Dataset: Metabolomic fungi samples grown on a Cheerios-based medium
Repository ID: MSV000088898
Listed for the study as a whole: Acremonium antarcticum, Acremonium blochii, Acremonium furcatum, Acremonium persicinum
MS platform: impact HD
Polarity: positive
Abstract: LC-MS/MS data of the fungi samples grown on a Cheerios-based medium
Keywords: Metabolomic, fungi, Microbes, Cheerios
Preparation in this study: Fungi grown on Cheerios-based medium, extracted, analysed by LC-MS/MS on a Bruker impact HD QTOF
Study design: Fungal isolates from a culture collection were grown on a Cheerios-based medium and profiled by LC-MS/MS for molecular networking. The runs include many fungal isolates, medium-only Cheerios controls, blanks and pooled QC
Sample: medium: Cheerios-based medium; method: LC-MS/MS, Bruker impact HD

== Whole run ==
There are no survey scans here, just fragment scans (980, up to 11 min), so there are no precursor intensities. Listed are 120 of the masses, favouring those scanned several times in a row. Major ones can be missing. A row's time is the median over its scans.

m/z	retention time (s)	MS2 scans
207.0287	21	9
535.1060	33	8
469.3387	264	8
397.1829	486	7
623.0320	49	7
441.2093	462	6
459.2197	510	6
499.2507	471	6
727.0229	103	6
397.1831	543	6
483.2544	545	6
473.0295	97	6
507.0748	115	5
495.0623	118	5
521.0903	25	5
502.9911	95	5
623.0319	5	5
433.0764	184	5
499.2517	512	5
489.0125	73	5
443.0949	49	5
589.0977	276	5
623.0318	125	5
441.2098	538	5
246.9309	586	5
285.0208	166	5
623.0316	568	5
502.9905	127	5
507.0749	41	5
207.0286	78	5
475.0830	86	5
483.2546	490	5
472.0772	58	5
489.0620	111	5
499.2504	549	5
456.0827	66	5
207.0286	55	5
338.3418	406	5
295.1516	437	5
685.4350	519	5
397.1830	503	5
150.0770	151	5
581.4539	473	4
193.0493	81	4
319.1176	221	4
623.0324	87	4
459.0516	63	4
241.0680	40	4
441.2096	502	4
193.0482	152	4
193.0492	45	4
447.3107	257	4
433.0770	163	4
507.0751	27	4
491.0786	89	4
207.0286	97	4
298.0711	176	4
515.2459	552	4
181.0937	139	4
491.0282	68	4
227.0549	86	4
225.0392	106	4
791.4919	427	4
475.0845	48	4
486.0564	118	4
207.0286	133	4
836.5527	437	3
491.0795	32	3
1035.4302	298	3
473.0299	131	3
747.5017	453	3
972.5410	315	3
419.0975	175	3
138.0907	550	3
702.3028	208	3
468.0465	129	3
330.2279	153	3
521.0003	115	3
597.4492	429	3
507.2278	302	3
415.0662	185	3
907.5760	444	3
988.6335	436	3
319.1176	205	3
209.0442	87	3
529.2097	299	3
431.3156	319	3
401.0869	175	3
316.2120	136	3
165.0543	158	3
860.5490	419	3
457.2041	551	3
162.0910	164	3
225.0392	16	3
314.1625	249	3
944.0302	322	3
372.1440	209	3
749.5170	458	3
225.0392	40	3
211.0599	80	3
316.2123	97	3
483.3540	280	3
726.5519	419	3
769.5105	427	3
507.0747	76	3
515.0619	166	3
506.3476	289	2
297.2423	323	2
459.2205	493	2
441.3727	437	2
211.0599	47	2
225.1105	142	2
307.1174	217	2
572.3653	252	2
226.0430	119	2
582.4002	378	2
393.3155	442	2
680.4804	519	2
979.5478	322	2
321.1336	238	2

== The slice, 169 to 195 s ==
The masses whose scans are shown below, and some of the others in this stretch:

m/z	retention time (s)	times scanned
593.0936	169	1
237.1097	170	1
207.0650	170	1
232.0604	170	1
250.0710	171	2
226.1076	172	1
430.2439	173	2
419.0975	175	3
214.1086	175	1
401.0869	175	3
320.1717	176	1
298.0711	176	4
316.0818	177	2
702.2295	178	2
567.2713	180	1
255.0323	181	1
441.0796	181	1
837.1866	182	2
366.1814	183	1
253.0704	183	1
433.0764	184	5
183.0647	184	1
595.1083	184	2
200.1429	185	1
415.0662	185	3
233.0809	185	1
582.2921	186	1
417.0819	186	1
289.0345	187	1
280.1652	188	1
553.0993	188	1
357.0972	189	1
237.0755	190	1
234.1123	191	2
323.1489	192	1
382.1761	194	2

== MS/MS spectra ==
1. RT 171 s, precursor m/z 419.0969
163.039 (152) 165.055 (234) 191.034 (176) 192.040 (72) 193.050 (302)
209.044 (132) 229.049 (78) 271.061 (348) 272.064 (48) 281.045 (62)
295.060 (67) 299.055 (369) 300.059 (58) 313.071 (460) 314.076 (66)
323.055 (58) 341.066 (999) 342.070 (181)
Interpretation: Ion formula C20H19O10+; adduct and structure open. (p = 0.97).
Assigned peaks: 163.039 C9H7O3+; 165.055 C9H9O3+; 191.034 C10H7O4+; 193.050 C10H9O4+; 209.044 C10H9O5+; 229.049 C13H9O4+; 295.060 C17H11O5+; 299.055 C16H11O6+; 323.055 C18H11O6+; 341.066 C18H13O7+

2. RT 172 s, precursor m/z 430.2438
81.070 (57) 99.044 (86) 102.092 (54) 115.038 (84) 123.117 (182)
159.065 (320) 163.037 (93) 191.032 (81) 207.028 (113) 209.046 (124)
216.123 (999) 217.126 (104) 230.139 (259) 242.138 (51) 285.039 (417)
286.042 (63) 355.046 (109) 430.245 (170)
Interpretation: [M+H]+ of C21H35NO8, probably COC(=O)CCC(=O)OCCN1C(C)(C)CC(OC(=O)CCC(=O)OC)CC1(C)C. (p = 0.73).
Assigned peaks: 81.070 C6H9+; 99.044 C5H7O2+; 102.092 C5H12NO+; 115.038 C5H7O3+ (*C(=O)CCC(=O)OC); 123.117 C9H15+; 159.065 C7H11O4+ (*CCOC(=O)CCC(=O)OC); 207.028 C10H7O5+; 209.046 C13H7NO2+•; 216.123 C10H18NO4+; 230.139 C11H20NO4+; 242.138 C12H20NO4+; 430.245 precursor
Candidates for C21H35NO8 [M+H]+, with the chance of each: COC(=O)CCC(=O)OCCN1C(C)(C)CC(OC(=O)CCC(=O)OC)CC1(C)C 0.73; other 0.27

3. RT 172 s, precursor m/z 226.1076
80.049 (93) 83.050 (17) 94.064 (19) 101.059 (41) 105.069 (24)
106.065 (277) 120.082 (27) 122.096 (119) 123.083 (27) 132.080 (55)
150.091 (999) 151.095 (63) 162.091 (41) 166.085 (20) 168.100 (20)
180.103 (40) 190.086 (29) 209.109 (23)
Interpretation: Ion C11H16NO4+, likely [M+H]+ of C11H15NO4; structure open. (p = 0.95).
Assigned peaks: 80.049 C5H6N+; 101.059 C5H9O2+; 106.065 C7H8N+; 122.096 C8H12N+; 132.080 C9H10N+; 150.091 C9H12NO+; 162.091 C10H12NO+
Candidates for C11H15NO4 [M+H]+, with the chance of each: O=C(O)CCCCn1cccc1C(=O)CO (in silico) 0.13; other 0.87

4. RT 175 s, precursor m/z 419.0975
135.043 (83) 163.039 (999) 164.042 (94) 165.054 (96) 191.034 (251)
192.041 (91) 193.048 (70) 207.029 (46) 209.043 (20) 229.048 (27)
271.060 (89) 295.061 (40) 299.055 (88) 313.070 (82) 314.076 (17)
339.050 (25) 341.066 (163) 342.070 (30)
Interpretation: Ion formula C20H19O10+; adduct and structure open. (p = 0.93).
Assigned peaks: 135.043 C8H7O2+; 163.039 C9H7O3+; 165.054 C9H9O3+; 191.034 C10H7O4+; 193.048 C10H9O4+; 207.029 C10H7O5+; 271.060 C15H11O5+; 313.070 C17H13O6+; 341.066 C18H13O7+

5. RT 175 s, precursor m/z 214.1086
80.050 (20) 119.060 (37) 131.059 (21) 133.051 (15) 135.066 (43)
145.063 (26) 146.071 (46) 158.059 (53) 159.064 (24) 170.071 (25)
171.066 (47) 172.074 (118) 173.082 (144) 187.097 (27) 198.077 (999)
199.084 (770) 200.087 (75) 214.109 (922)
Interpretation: Tentative: 2-Amino-3,8-dimethylimidazo-[4,5-f]quinoxaline (MeIQx) (C11H11N5, [M+H]+), Cc1cnc2ccc3c(nc(N)n3C)c2n1, or a close isomer.
Assigned peaks: 119.060 C7H7N2+; 146.071 C8H8N3+; 170.071 C10H8N3+; 171.066 C9H7N4+; 172.074 C9H8N4+•; 173.082 C9H9N4+; 187.097 C10H11N4+; 198.077 C10H8N5+; 199.084 C10H9N5+•; 214.109 precursor

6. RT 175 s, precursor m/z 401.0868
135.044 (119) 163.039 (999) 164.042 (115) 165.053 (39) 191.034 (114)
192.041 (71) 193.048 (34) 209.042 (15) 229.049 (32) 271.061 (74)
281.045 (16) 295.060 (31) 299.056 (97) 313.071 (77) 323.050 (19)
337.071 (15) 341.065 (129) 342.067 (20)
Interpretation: Ion C20H17O9+, likely [M+H]+ of C20H16O9; structure open. (p = 0.76).
Assigned peaks: 135.044 C8H7O2+; 163.039 C9H7O3+; 191.034 C10H7O4+; 341.065 C18H13O7+

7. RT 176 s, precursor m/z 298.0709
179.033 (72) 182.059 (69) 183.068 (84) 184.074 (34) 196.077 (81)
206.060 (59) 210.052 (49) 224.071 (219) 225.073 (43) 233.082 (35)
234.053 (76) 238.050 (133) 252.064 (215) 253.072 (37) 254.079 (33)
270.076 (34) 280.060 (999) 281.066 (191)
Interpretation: Ion C16H12NO5+, likely [M+H]+ of C16H11NO5; structure open. (p = 0.95).
Assigned peaks: 179.033 C9H7O4+; 182.059 C12H8NO+; 206.060 C14H8NO+; 224.071 C14H10NO2+; 238.050 C14H8NO3+; 252.064 C15H10NO3+; 280.060 C16H10NO4+
Candidates for C16H11NO5 [M+H]+, with the chance of each: O=C(O)C=Cc1coc(C=C2Oc3ccccc3NC2=O)c1 0.06; O=C(O)C=Cc1ccc(C=C2Oc3ccccc3NC2=O)o1 0.05; other 0.89

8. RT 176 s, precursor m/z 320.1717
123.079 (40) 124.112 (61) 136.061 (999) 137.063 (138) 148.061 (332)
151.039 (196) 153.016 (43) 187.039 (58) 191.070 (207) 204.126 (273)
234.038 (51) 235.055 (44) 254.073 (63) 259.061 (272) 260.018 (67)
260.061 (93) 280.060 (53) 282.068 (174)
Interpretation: Tentative composition C15H22N5O3+. (p = 0.66).
Assigned peaks: 123.079 C8H11O+; 124.112 C8H14N+; 136.061 C5H6N5+; 148.061 C6H6N5+; 151.039 C8H7O3+; 187.039 C11H7O3+; 191.070 C11H11O3+; 204.126 C12H16N2O+•
Candidates for C15H21N5O3 [M+H]+, with the chance of each: CC(C)=CCNc1ncnc2c1ncn2C1CC(O)C(CO)O1 0.35; 5  -Deoxy-deoxyzeatin riboside, CC(C)=CCNc1ncnc2c1ncn2C1OC(C)C(O)C1O 0.07; OCC1OC(n2cnc3c(NC4CCCC4)ncnc32)CC1O 0.06; other 0.52

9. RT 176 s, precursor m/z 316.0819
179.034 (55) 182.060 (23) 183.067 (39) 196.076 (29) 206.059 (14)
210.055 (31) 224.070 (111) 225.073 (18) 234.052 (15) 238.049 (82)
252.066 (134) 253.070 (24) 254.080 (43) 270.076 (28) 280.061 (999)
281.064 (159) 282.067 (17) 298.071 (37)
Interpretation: Ion C16H14NO6+, likely [M+H]+ of C16H13NO6; structure open. (p = 0.99).
Assigned peaks: 179.034 C9H7O4+; 224.070 C14H10NO2+; 238.049 C14H8NO3+; 254.080 C15H12NO3+; 280.061 C16H10NO4+

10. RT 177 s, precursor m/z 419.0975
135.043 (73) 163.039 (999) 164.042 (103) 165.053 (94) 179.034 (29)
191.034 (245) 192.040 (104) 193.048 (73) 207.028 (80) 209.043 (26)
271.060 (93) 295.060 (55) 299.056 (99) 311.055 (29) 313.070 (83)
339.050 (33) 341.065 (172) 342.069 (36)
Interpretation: Ion formula C20H19O10+; adduct and structure open. (p = 0.93).
Assigned peaks: 135.043 C8H7O2+; 163.039 C9H7O3+; 165.053 C9H9O3+; 191.034 C10H7O4+; 207.028 C10H7O5+; 271.060 C15H11O5+; 295.060 C17H11O5+; 313.070 C17H13O6+; 341.065 C18H13O7+

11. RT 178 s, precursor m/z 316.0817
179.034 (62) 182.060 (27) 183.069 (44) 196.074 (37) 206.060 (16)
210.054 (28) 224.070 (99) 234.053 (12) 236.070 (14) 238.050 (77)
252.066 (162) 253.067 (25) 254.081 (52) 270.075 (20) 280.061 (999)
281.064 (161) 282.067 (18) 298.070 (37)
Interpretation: Ion C16H14NO6+, likely [M+H]+ of C16H13NO6; structure open. (p = 0.99).
Assigned peaks: 179.034 C9H7O4+; 224.070 C14H10NO2+; 238.050 C14H8NO3+; 252.066 C15H10NO3+; 254.081 C15H12NO3+; 280.061 C16H10NO4+

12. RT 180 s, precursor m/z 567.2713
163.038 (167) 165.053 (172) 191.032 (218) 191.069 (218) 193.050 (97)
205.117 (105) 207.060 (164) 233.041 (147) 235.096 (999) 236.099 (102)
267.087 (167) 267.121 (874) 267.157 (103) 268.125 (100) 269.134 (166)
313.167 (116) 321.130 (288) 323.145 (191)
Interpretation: Formula: undetermined. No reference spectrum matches.

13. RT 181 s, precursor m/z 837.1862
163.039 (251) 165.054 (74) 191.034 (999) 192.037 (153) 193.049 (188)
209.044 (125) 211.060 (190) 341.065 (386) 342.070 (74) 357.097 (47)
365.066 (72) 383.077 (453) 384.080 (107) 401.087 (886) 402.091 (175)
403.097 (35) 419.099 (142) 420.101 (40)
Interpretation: Ion formula C40H37O20+; adduct and structure open. (p = 0.95).
Assigned peaks: 163.039 C9H7O3+; 165.054 C9H9O3+; 191.034 C10H7O4+; 193.049 C10H9O4+; 209.044 C10H9O5+; 211.060 C10H11O5+; 341.065 C18H13O7+; 357.097 C19H17O7+; 401.087 C20H17O9+

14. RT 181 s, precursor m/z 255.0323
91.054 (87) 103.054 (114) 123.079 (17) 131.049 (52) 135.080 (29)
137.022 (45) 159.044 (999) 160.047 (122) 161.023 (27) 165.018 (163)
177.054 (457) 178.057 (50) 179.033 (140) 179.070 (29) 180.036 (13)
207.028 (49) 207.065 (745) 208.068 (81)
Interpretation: Formula candidates: C11H11O5S+, score 0.89. If right, neutral C11H10O5S, [M+H]+. Assuming C11H11O5S+: fragment formulas: 207.065 C11H11O4+, 207.028 C10H7O5+, 179.033 C9H7O4+, 177.054 C10H9O3+, 165.018 C8H5O4+, 159.044 C10H7O2+, 131.049 C9H7O+, 103.054 C8H7+, 91.054 C7H7+. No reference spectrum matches.

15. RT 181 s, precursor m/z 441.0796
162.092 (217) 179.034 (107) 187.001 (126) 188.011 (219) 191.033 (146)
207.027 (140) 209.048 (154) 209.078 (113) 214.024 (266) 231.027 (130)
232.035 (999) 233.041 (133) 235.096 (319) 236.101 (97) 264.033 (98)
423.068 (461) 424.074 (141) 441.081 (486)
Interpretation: Tentative composition C20H18NaO10+. Another ion of the same compound would help confirm this.

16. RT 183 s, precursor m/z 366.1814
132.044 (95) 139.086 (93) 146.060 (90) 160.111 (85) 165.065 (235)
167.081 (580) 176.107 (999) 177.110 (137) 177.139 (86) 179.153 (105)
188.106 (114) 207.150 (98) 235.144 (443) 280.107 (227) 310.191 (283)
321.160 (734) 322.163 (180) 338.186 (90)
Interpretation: Putatively Brevianamide A (C21H23N3O3, [M+H]+): CC1(C)C2CC34CCCN3C(=O)C2(CC12Nc1ccccc1C2=O)NC4=O.
Assigned peaks: 132.044 C8H6NO+; 139.086 C7H11N2O+; 146.060 C9H8NO+; 165.065 C8H9N2O2+; 167.081 C8H11N2O2+; 176.107 C11H14NO+; 177.139 C11H17N2+; 179.153 C11H19N2+; 188.106 C12H14NO+; 235.144 C13H19N2O2+; 280.107 C16H14N3O2+; 310.191 C19H24N3O+; 321.160 C20H21N2O2+; 338.186 C20H24N3O2+

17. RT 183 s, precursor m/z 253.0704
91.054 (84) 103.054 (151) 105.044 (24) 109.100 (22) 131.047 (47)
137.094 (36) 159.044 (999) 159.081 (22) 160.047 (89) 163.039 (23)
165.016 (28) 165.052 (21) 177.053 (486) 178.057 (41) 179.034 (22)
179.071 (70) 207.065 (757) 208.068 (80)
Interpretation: Ion formula C12H13O6+; adduct and structure open. Another ion of the same compound would help confirm this. (p = 0.93).
Assigned peaks: 91.054 C7H7+; 103.054 C8H7+; 159.044 C10H7O2+; 207.065 C11H11O4+

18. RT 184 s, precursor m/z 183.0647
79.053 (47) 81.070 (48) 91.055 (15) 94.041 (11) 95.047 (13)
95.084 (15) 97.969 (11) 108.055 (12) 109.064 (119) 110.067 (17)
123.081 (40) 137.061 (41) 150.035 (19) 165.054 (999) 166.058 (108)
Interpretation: Ion C9H11O4+, likely [M+H]+ of C9H10O4; structure open. (p = 0.99).
Assigned peaks: 79.053 C6H7+; 81.070 C6H9+; 109.064 C7H9O+; 165.054 C9H9O3+
Candidates for C9H10O4 [M+H]+, with the chance of each: b-Orcinolcarboxylic acid, Cc1cc(O)c(C)c(O)c1C(=O)O 0.14; other 0.86

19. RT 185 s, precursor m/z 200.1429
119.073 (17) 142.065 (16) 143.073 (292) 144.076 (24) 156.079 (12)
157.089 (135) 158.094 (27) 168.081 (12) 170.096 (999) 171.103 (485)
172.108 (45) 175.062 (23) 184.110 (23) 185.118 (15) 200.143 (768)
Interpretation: Ion C14H18N+, likely [M+H]+ of C14H17N; structure open. (p = 0.98). Class: Quinolines and derivatives.
Assigned peaks: 143.073 C10H9N+•; 157.089 C11H11N+•; 170.096 C12H12N+; 171.103 C12H13N+•; 200.143 precursor

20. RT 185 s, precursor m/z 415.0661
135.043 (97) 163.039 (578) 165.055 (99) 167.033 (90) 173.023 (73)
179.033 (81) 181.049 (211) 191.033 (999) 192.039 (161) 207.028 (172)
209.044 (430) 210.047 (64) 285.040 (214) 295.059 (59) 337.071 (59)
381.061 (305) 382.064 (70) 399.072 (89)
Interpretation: Tentative composition C20H15O10+. Another ion of the same compound would help confirm this. (p = 0.86).
Assigned peaks: 135.043 C8H7O2+; 163.039 C9H7O3+; 167.033 C8H7O4+; 179.033 C9H7O4+; 181.049 C9H9O4+; 191.033 C10H7O4+; 207.028 C10H7O5+; 209.044 C10H9O5+; 295.059 C17H11O5+; 337.071 C19H13O6+

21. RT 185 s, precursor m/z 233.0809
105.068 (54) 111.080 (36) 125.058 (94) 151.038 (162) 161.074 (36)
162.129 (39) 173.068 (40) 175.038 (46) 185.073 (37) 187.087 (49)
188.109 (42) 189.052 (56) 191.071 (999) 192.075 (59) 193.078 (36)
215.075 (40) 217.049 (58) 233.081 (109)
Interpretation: Ion C13H13O4+, likely [M+H]+ of C13H12O4; structure open. A better scan would help confirm this. (p = 0.74).
Assigned peaks: 151.038 C8H7O3+; 175.038 C10H7O3+; 191.071 C11H11O3+; 217.049 C12H9O4+; 233.081 precursor

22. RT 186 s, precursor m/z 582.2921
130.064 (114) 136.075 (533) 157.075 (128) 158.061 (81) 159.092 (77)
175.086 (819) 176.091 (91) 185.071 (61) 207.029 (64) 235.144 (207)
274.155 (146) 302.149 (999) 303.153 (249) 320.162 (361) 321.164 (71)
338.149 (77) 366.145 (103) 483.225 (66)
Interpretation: Ion C30H40N5O7+, likely [M+H]+ of C30H39N5O7; structure open. (p = 0.92).
Assigned peaks: 130.064 C9H8N+; 136.075 C8H10NO+; 157.075 C10H9N2+; 175.086 C10H11N2O+; 185.071 C11H9N2O+; 207.029 C10H7O5+; 235.144 C13H19N2O2+; 274.155 C15H20N3O2+; 302.149 C16H20N3O3+; 338.149 C19H20N3O3+; 366.145 C22H22O5+•

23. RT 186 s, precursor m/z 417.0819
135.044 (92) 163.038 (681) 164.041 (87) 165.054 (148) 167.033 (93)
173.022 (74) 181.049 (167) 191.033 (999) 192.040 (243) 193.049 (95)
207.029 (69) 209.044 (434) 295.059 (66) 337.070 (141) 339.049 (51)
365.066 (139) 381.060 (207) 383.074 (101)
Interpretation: Neutral losses: 2 H2O to 381.060. Formula candidates: C21H13N4O6+, score 0.12. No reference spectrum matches.

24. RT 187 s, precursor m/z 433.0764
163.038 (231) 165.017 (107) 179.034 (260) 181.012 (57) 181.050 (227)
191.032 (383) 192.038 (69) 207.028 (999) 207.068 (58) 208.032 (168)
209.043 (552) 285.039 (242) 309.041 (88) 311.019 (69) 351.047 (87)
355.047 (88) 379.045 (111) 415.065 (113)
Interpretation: Ion formula C20H17O11+; adduct and structure open. (p = 0.92).
Assigned peaks: 163.038 C9H7O3+; 165.017 C8H5O4+; 179.034 C9H7O4+; 181.012 C8H5O5+; 181.050 C9H9O4+; 191.032 C10H7O4+; 207.028 C10H7O5+; 209.043 C10H9O5+; 285.039 C15H9O6+; 379.045 C20H11O8+; 415.065 C20H15O10+

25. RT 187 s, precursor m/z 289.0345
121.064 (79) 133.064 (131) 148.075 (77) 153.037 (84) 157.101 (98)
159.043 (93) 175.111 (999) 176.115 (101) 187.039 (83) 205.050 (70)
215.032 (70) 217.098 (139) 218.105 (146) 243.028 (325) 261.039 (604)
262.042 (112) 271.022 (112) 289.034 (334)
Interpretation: Tentative composition C14H9O7+.

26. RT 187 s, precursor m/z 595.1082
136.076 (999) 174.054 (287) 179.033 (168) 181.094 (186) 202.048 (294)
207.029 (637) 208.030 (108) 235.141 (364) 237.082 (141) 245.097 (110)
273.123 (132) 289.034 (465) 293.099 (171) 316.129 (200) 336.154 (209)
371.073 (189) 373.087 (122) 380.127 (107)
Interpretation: Small ions: 136.076 C8H10NO+. Commonly read as 136.076 (tyrosine immonium), though other structures fit. Formula: undetermined. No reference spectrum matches.

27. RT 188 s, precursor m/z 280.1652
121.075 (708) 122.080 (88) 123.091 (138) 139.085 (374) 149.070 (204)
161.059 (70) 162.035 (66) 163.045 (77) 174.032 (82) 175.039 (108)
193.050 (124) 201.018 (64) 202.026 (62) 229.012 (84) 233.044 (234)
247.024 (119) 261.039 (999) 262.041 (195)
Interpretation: Tentative composition C14H22N3O3+. Some main peaks are unassigned, so the spectrum may be mixed.

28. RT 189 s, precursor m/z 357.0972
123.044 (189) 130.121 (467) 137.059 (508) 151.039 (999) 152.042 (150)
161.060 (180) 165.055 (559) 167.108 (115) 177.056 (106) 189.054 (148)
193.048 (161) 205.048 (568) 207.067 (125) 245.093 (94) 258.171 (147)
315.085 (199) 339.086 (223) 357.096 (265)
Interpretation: Ion C19H17O7+, likely [M+H]+ of C19H16O7; structure open. (p = 0.77).
Assigned peaks: 123.044 C7H7O2+; 137.059 C8H9O2+; 151.039 C8H7O3+; 161.060 C10H9O2+; 165.055 C9H9O3+; 189.054 C11H9O3+; 193.048 C10H9O4+; 205.048 C11H9O4+; 315.085 C17H15O6+; 339.086 C19H15O6+; 357.096 precursor
Candidates for C19H16O7 [M+H]+, with the chance of each: O-methylated SMA93, COc1cc(O)c2c(=O)oc(CC(=O)c3c(C)cc(O)cc3O)cc2c1 0.39; COc1cc(C2CC(=O)Oc3ccc(C(C)=O)c(O)c32)cc2c1OCO2 0.04; other 0.57

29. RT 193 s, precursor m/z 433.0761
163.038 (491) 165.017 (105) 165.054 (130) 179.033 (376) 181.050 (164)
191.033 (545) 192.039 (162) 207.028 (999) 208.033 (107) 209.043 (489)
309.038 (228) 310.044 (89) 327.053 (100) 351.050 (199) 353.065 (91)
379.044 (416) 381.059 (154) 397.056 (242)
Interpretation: Ion formula C20H17O11+; adduct and structure open. (p = 0.92).
Assigned peaks: 163.038 C9H7O3+; 165.017 C8H5O4+; 165.054 C9H9O3+; 179.033 C9H7O4+; 181.050 C9H9O4+; 191.033 C10H7O4+; 207.028 C10H7O5+; 209.043 C10H9O5+; 309.038 C17H9O6+; 351.050 C19H11O7+; 353.065 C19H13O7+; 379.044 C20H11O8+

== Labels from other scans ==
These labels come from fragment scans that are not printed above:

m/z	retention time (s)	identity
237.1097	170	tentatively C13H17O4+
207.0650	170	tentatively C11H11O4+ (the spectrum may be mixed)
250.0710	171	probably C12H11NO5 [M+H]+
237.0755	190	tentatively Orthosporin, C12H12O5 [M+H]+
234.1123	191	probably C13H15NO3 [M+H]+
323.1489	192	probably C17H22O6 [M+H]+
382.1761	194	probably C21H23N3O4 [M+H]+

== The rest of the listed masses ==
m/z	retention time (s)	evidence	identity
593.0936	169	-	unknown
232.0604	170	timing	probably [M+H-H2O]+ of the molecule that gives 250.0710 (C12H11NO5)
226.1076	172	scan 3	probably C11H15NO4 [M+H]+
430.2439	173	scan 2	likely COC(=O)CCC(=O)OCCN1C(C)(C)CC(OC(=O)CCC(=O)OC)CC1(C)C, C21H35NO8 [M+H]+, usually a lab contaminant
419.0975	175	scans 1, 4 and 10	C20H19O10+
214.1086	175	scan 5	tentatively 2-Amino-3,8-dimethylimidazo-[4,5-f]quinoxaline (MeIQx) or an isomer, C11H11N5 [M+H]+
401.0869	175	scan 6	probably C20H16O9 [M+H]+
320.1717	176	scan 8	tentatively C15H22N5O3+
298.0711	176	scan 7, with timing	probably [M+H-H2O]+ of the molecule that gives 316.0818 (C16H13NO6)
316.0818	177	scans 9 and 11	probably C16H13NO6 [M+H]+
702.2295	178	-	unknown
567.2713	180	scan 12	unknown
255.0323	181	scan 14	unknown
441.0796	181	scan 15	tentatively C20H18NaO10+
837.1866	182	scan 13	C40H37O20+
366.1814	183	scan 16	putatively Brevianamide A, C21H23N3O3 [M+H]+
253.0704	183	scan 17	probably C12H13O6+
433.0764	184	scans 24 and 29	C20H17O11+
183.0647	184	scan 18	probably C9H10O4 [M+H]+
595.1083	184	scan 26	unknown
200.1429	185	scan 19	probably C14H17N [M+H]+
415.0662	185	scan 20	tentatively C20H15O10+
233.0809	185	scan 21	probably C13H12O4 [M+H]+
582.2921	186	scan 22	probably C30H39N5O7 [M+H]+
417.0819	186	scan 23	unknown
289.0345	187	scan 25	tentatively C14H9O7+
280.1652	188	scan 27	tentatively C14H22N3O3+ (the spectrum may be mixed)
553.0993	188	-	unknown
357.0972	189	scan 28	probably C19H16O7 [M+H]+

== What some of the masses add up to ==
- At 171 s, 2 masses probably come from one molecule, C12H11NO5: 250.0710 [M+H]+ and 232.0604 [M+H-H2O]+.
- At 177 s, 2 masses probably come from one molecule, C16H13NO6: 316.0818 [M+H]+ and 298.0711 [M+H-H2O]+.